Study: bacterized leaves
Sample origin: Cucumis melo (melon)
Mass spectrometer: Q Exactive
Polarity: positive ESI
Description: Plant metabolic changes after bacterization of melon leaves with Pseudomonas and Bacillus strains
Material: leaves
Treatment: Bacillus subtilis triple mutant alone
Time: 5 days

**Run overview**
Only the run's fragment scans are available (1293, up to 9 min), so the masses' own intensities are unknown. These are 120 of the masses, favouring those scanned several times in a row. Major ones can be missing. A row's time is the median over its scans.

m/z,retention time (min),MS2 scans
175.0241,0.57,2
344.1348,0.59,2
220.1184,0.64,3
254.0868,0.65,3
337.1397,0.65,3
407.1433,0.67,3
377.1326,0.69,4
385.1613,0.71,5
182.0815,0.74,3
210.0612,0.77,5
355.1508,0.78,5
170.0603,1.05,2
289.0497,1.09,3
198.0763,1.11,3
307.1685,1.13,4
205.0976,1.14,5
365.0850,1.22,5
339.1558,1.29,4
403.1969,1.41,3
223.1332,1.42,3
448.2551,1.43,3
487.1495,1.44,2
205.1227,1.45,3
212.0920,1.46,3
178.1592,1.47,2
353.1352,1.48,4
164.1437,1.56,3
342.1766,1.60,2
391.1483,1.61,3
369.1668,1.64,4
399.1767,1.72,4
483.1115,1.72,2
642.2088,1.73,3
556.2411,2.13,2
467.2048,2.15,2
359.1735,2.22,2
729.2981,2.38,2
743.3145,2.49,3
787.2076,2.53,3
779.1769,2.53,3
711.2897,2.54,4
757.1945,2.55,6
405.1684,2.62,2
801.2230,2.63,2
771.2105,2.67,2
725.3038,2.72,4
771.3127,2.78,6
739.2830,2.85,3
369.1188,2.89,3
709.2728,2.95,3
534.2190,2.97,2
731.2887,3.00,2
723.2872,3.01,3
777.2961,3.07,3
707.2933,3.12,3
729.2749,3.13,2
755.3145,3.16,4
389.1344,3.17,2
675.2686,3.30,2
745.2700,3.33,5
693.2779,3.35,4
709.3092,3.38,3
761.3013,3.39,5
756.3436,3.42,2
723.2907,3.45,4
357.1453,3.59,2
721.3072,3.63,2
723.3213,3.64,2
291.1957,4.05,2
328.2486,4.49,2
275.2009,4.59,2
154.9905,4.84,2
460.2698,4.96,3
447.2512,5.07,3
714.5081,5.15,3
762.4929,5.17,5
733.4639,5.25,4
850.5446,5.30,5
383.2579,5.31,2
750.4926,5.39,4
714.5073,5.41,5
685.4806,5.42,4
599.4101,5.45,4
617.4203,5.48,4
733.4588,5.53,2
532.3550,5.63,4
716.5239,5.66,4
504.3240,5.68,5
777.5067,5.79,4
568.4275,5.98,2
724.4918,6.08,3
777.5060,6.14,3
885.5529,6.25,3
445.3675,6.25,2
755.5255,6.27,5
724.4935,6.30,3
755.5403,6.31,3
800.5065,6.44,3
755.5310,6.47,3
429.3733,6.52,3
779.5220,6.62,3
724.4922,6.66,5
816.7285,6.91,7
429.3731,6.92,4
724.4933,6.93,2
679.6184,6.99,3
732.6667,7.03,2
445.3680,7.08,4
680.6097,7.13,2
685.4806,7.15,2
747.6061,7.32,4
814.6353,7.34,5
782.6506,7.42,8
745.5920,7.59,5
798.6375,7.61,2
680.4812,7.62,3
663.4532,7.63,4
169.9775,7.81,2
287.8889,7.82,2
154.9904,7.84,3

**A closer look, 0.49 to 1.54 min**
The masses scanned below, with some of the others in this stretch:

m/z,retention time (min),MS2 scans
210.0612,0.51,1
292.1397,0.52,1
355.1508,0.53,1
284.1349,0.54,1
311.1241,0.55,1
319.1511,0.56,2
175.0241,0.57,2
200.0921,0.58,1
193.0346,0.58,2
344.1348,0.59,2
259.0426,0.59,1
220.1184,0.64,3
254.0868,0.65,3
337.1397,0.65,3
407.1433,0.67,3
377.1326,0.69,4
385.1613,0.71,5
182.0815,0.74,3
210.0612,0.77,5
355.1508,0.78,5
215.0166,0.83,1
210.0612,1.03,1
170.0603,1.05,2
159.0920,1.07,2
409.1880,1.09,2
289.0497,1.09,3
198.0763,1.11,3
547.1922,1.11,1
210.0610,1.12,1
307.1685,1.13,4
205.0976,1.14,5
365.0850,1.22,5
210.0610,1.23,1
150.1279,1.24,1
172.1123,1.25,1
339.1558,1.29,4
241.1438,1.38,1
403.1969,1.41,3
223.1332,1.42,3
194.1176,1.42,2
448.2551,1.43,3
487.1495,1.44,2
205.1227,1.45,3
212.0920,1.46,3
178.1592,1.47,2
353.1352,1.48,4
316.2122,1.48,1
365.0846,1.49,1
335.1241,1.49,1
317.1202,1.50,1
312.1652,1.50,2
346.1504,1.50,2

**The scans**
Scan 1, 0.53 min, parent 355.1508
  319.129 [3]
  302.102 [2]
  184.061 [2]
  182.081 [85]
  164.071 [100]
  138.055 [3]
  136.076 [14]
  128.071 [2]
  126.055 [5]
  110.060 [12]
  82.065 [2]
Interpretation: Best ion formula, uncertain: C16H23N2O7+. This ion alone may not settle the call.
Assigned peaks:
110.060 = C6H8NO+
126.055 = C6H8NO2+
136.076 = C8H10NO+
164.071 = C9H10NO2+ loss of C7H13NO5
182.081 = C9H12NO3+ loss of C7H11NO4

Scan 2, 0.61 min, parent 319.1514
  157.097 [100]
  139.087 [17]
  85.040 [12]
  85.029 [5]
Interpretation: Best ion formula, uncertain: C13H23N2O7+.
Assigned peaks:
85.029 = C4H5O2+
85.040 = C3H5N2O+
139.087 = C7H11N2O+ loss of C6H12O6
157.097 = C7H13N2O2+ loss of C6H10O5

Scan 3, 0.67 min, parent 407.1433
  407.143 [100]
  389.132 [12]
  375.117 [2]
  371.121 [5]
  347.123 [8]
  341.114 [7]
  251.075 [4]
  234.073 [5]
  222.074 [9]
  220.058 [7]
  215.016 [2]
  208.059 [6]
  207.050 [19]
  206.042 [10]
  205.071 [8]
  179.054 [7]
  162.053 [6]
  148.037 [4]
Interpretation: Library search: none. No confident formula. Neutral losses: H2O to 389.132, CH4O to 375.117.

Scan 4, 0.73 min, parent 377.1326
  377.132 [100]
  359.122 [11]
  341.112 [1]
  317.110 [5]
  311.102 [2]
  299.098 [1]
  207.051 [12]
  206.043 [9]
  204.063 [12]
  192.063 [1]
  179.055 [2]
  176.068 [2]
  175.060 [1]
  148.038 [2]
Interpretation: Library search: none. Ranked ion formulas (unconfirmed): C16H22N2NaO7+, score 0.85. The first would be C16H22N2O7 as [M+Na]+. Under C16H22N2NaO7+: peaks explained: 359.122 C16H20N2NaO6+, 317.110 C14H18N2NaO5+, 207.051 C7H11O7+, 206.043 C8H9NNaO4+, 204.063 C9H11NNaO3+, 192.063 C8H11NNaO3+, 179.055 C6H11O6+, 176.068 C8H11NNaO2+, 175.060 C7H11O5+, 148.038 C6H7NNaO2+. Neutral losses: H2O to 359.122, C2H4O2 to 317.110.

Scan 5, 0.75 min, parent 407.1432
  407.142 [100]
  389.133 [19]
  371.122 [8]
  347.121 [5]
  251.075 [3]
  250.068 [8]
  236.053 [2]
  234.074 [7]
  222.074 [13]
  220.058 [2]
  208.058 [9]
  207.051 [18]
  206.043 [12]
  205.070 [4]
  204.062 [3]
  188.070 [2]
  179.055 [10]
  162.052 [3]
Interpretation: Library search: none. Ranked ion formulas (unconfirmed): C17H24N2NaO8+, score 0.14. Neutral losses: H2O to 389.133, 2 H2O to 371.122, C2H4O2 to 347.121.

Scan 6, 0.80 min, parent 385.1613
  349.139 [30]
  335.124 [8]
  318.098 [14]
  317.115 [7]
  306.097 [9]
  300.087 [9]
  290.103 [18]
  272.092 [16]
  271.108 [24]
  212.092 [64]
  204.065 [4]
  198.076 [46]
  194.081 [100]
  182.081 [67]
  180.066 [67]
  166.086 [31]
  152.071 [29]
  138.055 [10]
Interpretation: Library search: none. Ranked ion formulas (unconfirmed): C17H25N2O8+, score 0.60. Under C17H25N2O8+: peaks explained: 349.139 C17H21N2O6+, 335.124 C16H19N2O6+, 318.098 C16H16NO6+, 306.097 C15H16NO6+, 300.087 C16H14NO5+, 290.103 C15H16NO5+, 272.092 C15H14NO4+, 271.108 C15H15N2O3+, 212.092 C10H14NO4+, 204.065 C11H10NO3+, 198.076 C9H12NO4+, 194.081 C10H12NO3+, 182.081 C9H12NO3+, 180.066 C9H10NO3+, 166.086 C9H12NO2+, 152.071 C8H10NO2+, 138.055 C7H8NO2+. Neutral losses: C8H13NO5 to 182.081.

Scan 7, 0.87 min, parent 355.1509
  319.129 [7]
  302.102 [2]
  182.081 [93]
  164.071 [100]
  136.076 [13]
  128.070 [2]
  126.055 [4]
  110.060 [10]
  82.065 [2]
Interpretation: Best ion formula, uncertain: C16H23N2O7+. This ion alone may not settle the call.
Assigned peaks:
110.060 = C6H8NO+
126.055 = C6H8NO2+
136.076 = C8H10NO+
164.071 = C9H10NO2+ loss of C7H13NO5
182.081 = C9H12NO3+ loss of C7H11NO4
319.129 = C16H19N2O5+ loss of 2 H2O

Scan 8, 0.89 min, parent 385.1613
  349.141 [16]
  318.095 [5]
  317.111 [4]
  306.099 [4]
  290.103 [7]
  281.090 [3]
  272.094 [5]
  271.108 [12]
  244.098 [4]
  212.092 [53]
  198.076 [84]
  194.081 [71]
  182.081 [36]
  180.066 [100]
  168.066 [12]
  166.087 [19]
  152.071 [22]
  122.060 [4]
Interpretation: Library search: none. Ranked ion formulas (unconfirmed): C17H25N2O8+, score 0.52. Under C17H25N2O8+: peaks explained: 349.141 C17H21N2O6+, 290.103 C15H16NO5+, 271.108 C15H15N2O3+, 212.092 C10H14NO4+, 198.076 C9H12NO4+, 194.081 C10H12NO3+, 182.081 C9H12NO3+, 180.066 C9H10NO3+, 168.066 C8H10NO3+, 166.087 C9H12NO2+, 152.071 C8H10NO2+. Neutral losses: 2 H2O to 349.141, C8H13NO5 to 182.081.

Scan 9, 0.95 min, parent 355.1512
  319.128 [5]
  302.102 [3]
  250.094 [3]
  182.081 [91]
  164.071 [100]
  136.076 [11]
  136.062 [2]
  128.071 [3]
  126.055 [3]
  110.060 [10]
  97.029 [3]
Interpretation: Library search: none. Ranked ion formulas (unconfirmed): C16H23N2O7+, score 0.29. Small ions: 136.076 C8H10NO+, 110.060 C6H8NO+.

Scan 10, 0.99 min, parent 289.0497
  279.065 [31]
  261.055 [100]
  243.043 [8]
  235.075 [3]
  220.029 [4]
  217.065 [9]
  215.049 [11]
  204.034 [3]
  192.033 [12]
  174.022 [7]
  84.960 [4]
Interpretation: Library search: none. No confident formula. Neutral losses: CO to 261.055, C2H2O3 to 215.049.

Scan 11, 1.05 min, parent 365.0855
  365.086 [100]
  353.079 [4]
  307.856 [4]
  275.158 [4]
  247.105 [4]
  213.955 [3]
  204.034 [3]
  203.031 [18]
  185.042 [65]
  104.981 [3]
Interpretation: Best ion formula, uncertain: C15H18NaO9+. This scan alone may not settle the call.
Assigned peaks:
185.042 = C6H10NaO5+ loss of C9H8O4
203.031 = C9H8NaO4+ loss of C6H10O5
365.086 = C15H18NaO9+ (precursor)
Possible structures for C15H18O9 [M+Na]+ (probability):
Caffeic acid 3-glucoside, O=C(O)C=Cc1ccc(O)c(OC2OC(CO)C(O)C(O)C2O)c1, p=0.22
O=C(O)C(=Cc1ccc(O)cc1)OC1OC(CO)C(O)C(O)C1O, p=0.05
something else, p=0.73

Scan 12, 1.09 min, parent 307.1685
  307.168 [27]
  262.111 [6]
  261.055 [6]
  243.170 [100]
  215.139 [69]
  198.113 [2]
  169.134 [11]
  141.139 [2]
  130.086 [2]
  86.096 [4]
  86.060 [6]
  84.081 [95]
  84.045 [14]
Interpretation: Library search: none. Ranked ion formulas (unconfirmed): C13H27N2O4S+, score 0.72. The first would be C13H26N2O4S as [M+H]+. Under C13H27N2O4S+: fragment formulas: 262.111 C11H20NO4S+, 243.170 C12H23N2O3+, 215.139 C10H19N2O3+, 169.134 C9H17N2O+, 86.096 C5H12N+, 86.060 C4H8NO+, 84.081 C5H10N+, 84.045 C4H6NO+.

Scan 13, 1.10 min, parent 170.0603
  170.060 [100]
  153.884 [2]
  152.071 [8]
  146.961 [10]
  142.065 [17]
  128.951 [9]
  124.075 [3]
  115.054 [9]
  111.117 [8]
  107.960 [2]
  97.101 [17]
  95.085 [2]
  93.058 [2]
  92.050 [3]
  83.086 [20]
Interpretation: Composition C11H8NO+; not identified further.

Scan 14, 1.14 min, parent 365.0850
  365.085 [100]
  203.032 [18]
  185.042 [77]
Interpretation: Likely formula C15H18O9 ([M+Na]+, ion C15H18NaO9+).
Assigned peaks:
185.042 = C6H10NaO5+ loss of C9H8O4
203.032 = C9H8NaO4+ loss of C6H10O5
365.085 = C15H18NaO9+ (precursor)
Possible structures for C15H18O9 [M+Na]+ (probability):
Caffeic acid 3-glucoside, O=C(O)C=Cc1ccc(O)c(OC2OC(CO)C(O)C(O)C2O)c1, p=0.23
Glucocaffeic acid, O=C(O)C=Cc1ccc(OC2OC(CO)C(O)C(O)C2O)c(O)c1, p=0.07
CC(=O)OC(=O)c1ccccc1OC1OC(CO)C(O)C(O)C1O, p=0.03
something else, p=0.67

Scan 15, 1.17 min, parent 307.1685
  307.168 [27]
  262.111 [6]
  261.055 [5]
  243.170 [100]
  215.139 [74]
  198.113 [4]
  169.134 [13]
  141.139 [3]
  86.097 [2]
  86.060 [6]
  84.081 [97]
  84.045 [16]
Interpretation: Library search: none. Ranked ion formulas (unconfirmed): C13H27N2O4S+, score 0.69. The first would be C13H26N2O4S as [M+H]+. Under C13H27N2O4S+: fragment formulas: 262.111 C11H20NO4S+, 243.170 C12H23N2O3+, 215.139 C10H19N2O3+, 169.134 C9H17N2O+, 86.060 C4H8NO+, 84.081 C5H10N+, 84.045 C4H6NO+.

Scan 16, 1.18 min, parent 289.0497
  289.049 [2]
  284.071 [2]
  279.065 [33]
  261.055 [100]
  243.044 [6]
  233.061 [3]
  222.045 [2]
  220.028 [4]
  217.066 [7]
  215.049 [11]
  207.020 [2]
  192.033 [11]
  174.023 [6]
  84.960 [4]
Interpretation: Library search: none. No confident formula. Neutral losses: CO to 261.055, C2H2O3 to 215.049.

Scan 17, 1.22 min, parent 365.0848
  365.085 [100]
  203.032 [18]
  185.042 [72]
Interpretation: Likely formula C15H18O9 ([M+Na]+, ion C15H18NaO9+).
Assigned peaks:
185.042 = C6H10NaO5+ loss of C9H8O4
203.032 = C9H8NaO4+ loss of C6H10O5
365.085 = C15H18NaO9+ (precursor)
Possible structures for C15H18O9 [M+Na]+ (probability):
Caffeic acid 3-glucoside, O=C(O)C=Cc1ccc(O)c(OC2OC(CO)C(O)C(O)C2O)c1, p=0.25
Glucocaffeic acid, O=C(O)C=Cc1ccc(OC2OC(CO)C(O)C(O)C2O)c(O)c1, p=0.07
O=C(O)C(=Cc1ccc(O)cc1)OC1OC(CO)C(O)C(O)C1O, p=0.04
something else, p=0.64

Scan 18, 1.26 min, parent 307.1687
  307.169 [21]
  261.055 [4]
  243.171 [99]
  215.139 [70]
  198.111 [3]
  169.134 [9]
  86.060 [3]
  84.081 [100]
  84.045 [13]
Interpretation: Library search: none. Ranked ion formulas (unconfirmed): C13H27N2O4S+, score 0.79. The first would be C13H26N2O4S as [M+H]+. Under C13H27N2O4S+: assigned product ions: 243.171 C12H23N2O3+, 215.139 C10H19N2O3+, 169.134 C9H17N2O+, 84.081 C5H10N+, 84.045 C4H6NO+.

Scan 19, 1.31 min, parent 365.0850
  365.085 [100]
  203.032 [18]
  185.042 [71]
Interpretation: [M+Na]+ of C15H18O9; a weak lead is Caffeic acid hexoside, O=C(C=Cc1ccc(O)c(O)c1)OC1OC(CO)C(O)C(O)C1O or something close to it.
Assigned peaks:
185.042 = C6H10NaO5+ loss of C9H8O4
203.032 = C9H8NaO4+ loss of C6H10O5
365.085 = C15H18NaO9+ (precursor)
Possible structures for C15H18O9 [M+Na]+ (probability):
Caffeic acid hexoside, O=C(C=Cc1ccc(O)c(O)c1)OC1OC(CO)C(O)C(O)C1O, p=0.28
Caffeic acid 3-glucoside, O=C(O)C=Cc1ccc(O)c(OC2OC(CO)C(O)C(O)C2O)c1, p=0.06
Glucocaffeic acid, O=C(O)C=Cc1ccc(OC2OC(CO)C(O)C(O)C2O)c(O)c1, p=0.06
O=C(O)C(=Cc1ccc(O)cc1)OC1OC(CO)C(O)C(O)C1O, p=0.05
something else, p=0.55

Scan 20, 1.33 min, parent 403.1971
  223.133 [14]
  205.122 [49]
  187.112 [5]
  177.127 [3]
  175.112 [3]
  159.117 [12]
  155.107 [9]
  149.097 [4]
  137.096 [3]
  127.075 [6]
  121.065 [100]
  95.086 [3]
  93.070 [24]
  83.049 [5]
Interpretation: Likely formula C19H30O9 ([M+H]+, ion C19H31O9+).
Assigned peaks:
83.049 = C5H7O+
93.070 = C7H9+
121.065 = C8H9O+
127.075 = C7H11O2+
155.107 = C9H15O2+
159.117 = C12H15+
187.112 = C13H15O+
205.122 = C13H17O2+ loss of C6H14O7
223.133 = C13H19O3+ loss of C6H12O6

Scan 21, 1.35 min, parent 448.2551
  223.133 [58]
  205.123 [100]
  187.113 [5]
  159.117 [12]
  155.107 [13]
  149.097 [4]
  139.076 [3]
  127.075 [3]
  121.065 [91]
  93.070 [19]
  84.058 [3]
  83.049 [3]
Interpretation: Best ion formula, uncertain: C21H38NO9+.
Assigned peaks:
93.070 = C7H9+
121.065 = C8H9O+
155.107 = C9H15O2+
159.117 = C12H15+
187.113 = C13H15O+
205.123 = C13H17O2+
223.133 = C13H19O3+

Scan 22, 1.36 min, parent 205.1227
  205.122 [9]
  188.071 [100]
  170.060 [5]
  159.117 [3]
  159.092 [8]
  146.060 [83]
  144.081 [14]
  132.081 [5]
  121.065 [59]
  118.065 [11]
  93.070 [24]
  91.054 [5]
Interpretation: Composition C13H17O2+; not identified further. This scan alone may not settle the call. Much of the strong signal is not assigned to this ion.

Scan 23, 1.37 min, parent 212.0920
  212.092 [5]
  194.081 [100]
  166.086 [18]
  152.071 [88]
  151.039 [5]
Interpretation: Likely formula C10H13NO4 ([M+H]+, ion C10H14NO4+).
Assigned peaks:
151.039 = C8H7O3+ loss of C2H7NO
152.071 = C8H10NO2+ loss of C2H4O2
166.086 = C9H12NO2+ loss of CH2O2
194.081 = C10H12NO3+ loss of H2O
212.092 = C10H14NO4+ (precursor)
Possible structures for C10H13NO4 [M+H]+ (probability):
Farinomalein, CC(C)C1=CC(=O)N(CCC(=O)O)C1=O, p=0.12
6-Maleimidocaproic acid, O=C(O)CCCCCN1C(=O)C=CC1=O, p=0.03
something else, p=0.85

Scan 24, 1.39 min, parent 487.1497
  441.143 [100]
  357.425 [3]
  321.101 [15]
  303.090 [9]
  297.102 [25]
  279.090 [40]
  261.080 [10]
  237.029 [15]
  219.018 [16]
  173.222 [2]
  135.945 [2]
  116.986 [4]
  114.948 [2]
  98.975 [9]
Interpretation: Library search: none. Ranked ion formulas (unconfirmed): C18H33O11P2+, score 0.45. Neutral losses: CH2O2 to 441.143.

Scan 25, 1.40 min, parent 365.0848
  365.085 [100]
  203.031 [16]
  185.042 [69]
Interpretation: Likely formula C15H18O9 ([M+Na]+, ion C15H18NaO9+).
Assigned peaks:
185.042 = C6H10NaO5+ loss of C9H8O4
203.031 = C9H8NaO4+ loss of C6H10O5
365.085 = C15H18NaO9+ (precursor)
Possible structures for C15H18O9 [M+Na]+ (probability):
Caffeic acid 3-glucoside, O=C(O)C=Cc1ccc(O)c(OC2OC(CO)C(O)C(O)C2O)c1, p=0.13
Glucocaffeic acid, O=C(O)C=Cc1ccc(OC2OC(CO)C(O)C(O)C2O)c(O)c1, p=0.07
O=C(O)C(=Cc1ccc(O)cc1)OC1OC(CO)C(O)C(O)C1O, p=0.04
CC(=O)OC(=O)c1ccccc1OC1OC(CO)C(O)C(O)C1O, p=0.04
something else, p=0.72

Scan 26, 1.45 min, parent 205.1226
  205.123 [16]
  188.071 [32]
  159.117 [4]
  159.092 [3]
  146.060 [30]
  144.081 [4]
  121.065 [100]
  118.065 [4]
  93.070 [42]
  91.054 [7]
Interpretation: Composition C13H17O2+; not identified further. This scan alone may not settle the call.
Assigned peaks:
91.054 = C7H7+ loss of C6H10O2
93.070 = C7H9+ loss of C6H8O2
121.065 = C8H9O+ loss of C5H8O
159.117 = C12H15+ loss of CH2O2
205.123 = C13H17O2+ (precursor)

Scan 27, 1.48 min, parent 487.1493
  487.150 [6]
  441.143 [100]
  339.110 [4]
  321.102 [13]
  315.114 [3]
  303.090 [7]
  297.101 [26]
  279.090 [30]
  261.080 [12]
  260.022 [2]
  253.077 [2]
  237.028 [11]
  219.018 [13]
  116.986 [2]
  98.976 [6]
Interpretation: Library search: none. Ranked ion formulas (unconfirmed): C19H27N4O9S+, score 0.14. Neutral losses: CH2O2 to 441.143.

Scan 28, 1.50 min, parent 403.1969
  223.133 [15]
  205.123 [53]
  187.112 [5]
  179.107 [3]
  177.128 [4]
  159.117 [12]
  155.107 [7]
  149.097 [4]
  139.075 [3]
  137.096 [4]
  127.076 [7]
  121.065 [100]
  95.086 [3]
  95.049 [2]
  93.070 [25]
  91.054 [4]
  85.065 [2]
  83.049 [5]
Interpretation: Likely formula C19H30O9 ([M+H]+, ion C19H31O9+).
Assigned peaks:
83.049 = C5H7O+
91.054 = C7H7+
93.070 = C7H9+
121.065 = C8H9O+
127.076 = C7H11O2+
149.097 = C10H13O+
155.107 = C9H15O2+
159.117 = C12H15+
177.128 = C12H17O+
187.112 = C13H15O+
205.123 = C13H17O2+ loss of C6H14O7
223.133 = C13H19O3+ loss of C6H12O6

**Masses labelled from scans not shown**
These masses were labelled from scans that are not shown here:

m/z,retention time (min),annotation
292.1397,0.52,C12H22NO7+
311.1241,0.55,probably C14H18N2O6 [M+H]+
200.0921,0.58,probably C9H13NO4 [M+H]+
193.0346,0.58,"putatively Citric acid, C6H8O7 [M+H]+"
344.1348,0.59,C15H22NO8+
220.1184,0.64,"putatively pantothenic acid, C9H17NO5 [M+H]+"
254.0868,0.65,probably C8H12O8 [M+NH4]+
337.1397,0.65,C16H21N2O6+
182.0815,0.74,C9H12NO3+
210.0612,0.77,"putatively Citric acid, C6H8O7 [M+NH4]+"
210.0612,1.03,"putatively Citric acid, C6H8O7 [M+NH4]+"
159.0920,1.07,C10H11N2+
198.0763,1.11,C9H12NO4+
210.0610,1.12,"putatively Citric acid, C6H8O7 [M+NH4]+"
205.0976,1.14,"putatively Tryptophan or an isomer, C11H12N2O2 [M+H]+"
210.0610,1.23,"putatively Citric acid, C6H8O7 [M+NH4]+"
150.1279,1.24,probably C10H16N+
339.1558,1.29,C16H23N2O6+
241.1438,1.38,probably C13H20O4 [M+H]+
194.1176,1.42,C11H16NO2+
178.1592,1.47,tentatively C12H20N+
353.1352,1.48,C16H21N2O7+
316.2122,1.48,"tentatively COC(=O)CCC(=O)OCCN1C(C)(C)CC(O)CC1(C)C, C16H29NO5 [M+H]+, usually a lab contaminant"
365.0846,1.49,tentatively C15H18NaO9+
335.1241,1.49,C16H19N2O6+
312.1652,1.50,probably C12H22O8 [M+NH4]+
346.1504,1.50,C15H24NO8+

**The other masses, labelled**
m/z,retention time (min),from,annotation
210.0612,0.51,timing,probably [M+NH4]+ of the molecule that gives 193.0346 (putatively Citric acid)
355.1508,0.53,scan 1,tentatively C16H23N2O7+
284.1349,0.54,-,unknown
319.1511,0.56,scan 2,tentatively C13H23N2O7+
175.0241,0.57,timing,probably [M+H-H2O]+ of the molecule that gives 193.0346 (putatively Citric acid)
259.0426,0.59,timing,probably [M+Na]+ of the molecule that gives 254.0868 (C8H12O8)
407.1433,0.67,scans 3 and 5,unknown
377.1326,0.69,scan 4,unknown
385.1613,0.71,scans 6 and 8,unknown
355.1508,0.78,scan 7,tentatively C16H23N2O7+
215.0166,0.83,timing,probably [M+Na]+ of the molecule that gives 210.0612 (putatively Citric acid)
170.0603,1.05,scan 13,probably C11H8NO+
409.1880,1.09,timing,probably [2M+H]+ of the molecule that gives 205.0976 (putatively Tryptophan or an isomer)
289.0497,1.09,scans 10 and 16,unknown
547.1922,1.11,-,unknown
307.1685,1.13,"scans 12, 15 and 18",unknown
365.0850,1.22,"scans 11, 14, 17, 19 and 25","tentatively Caffeic acid hexoside or an isomer, C15H18O9 [M+Na]+"
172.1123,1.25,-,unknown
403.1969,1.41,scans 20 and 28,probably C19H30O9 [M+H]+
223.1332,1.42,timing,probably [M+H-H2O]+ of the molecule that gives 241.1438 (C13H20O4)
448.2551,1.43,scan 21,tentatively C21H38NO9+
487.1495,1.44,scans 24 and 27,unknown
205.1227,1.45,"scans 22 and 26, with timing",probably [M+H-2H2O]+ of the molecule that gives 241.1438 (C13H20O4)
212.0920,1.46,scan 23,probably C10H13NO4 [M+H]+
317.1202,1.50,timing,probably [M+Na]+ of the molecule that gives 312.1652 (C12H22O8)

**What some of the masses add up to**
- At 0.58 min, 3 masses probably come from one molecule, putatively Citric acid (C6H8O7): 193.0346 [M+H]+, 210.0612 [M+NH4]+ and 175.0241 [M+H-H2O]+.
- At 0.65 min, 2 masses probably come from one molecule, C8H12O8: 254.0868 [M+NH4]+ and 259.0426 [M+Na]+.
- At 0.77 min, 2 masses probably come from one molecule, putatively Citric acid (C6H8O7): 210.0612 [M+NH4]+ and 215.0166 [M+Na]+.
- At 1.14 min, 2 masses probably come from one molecule, putatively Tryptophan or an isomer (C11H12N2O2): 205.0976 [M+H]+ and 409.1880 [2M+H]+.
- At 1.38 min, 3 masses probably come from one molecule, C13H20O4: 241.1438 [M+H]+, 223.1332 [M+H-H2O]+ and 205.1227 [M+H-2H2O]+.
- At 1.50 min, 2 masses probably come from one molecule, C12H22O8: 312.1652 [M+NH4]+ and 317.1202 [M+Na]+.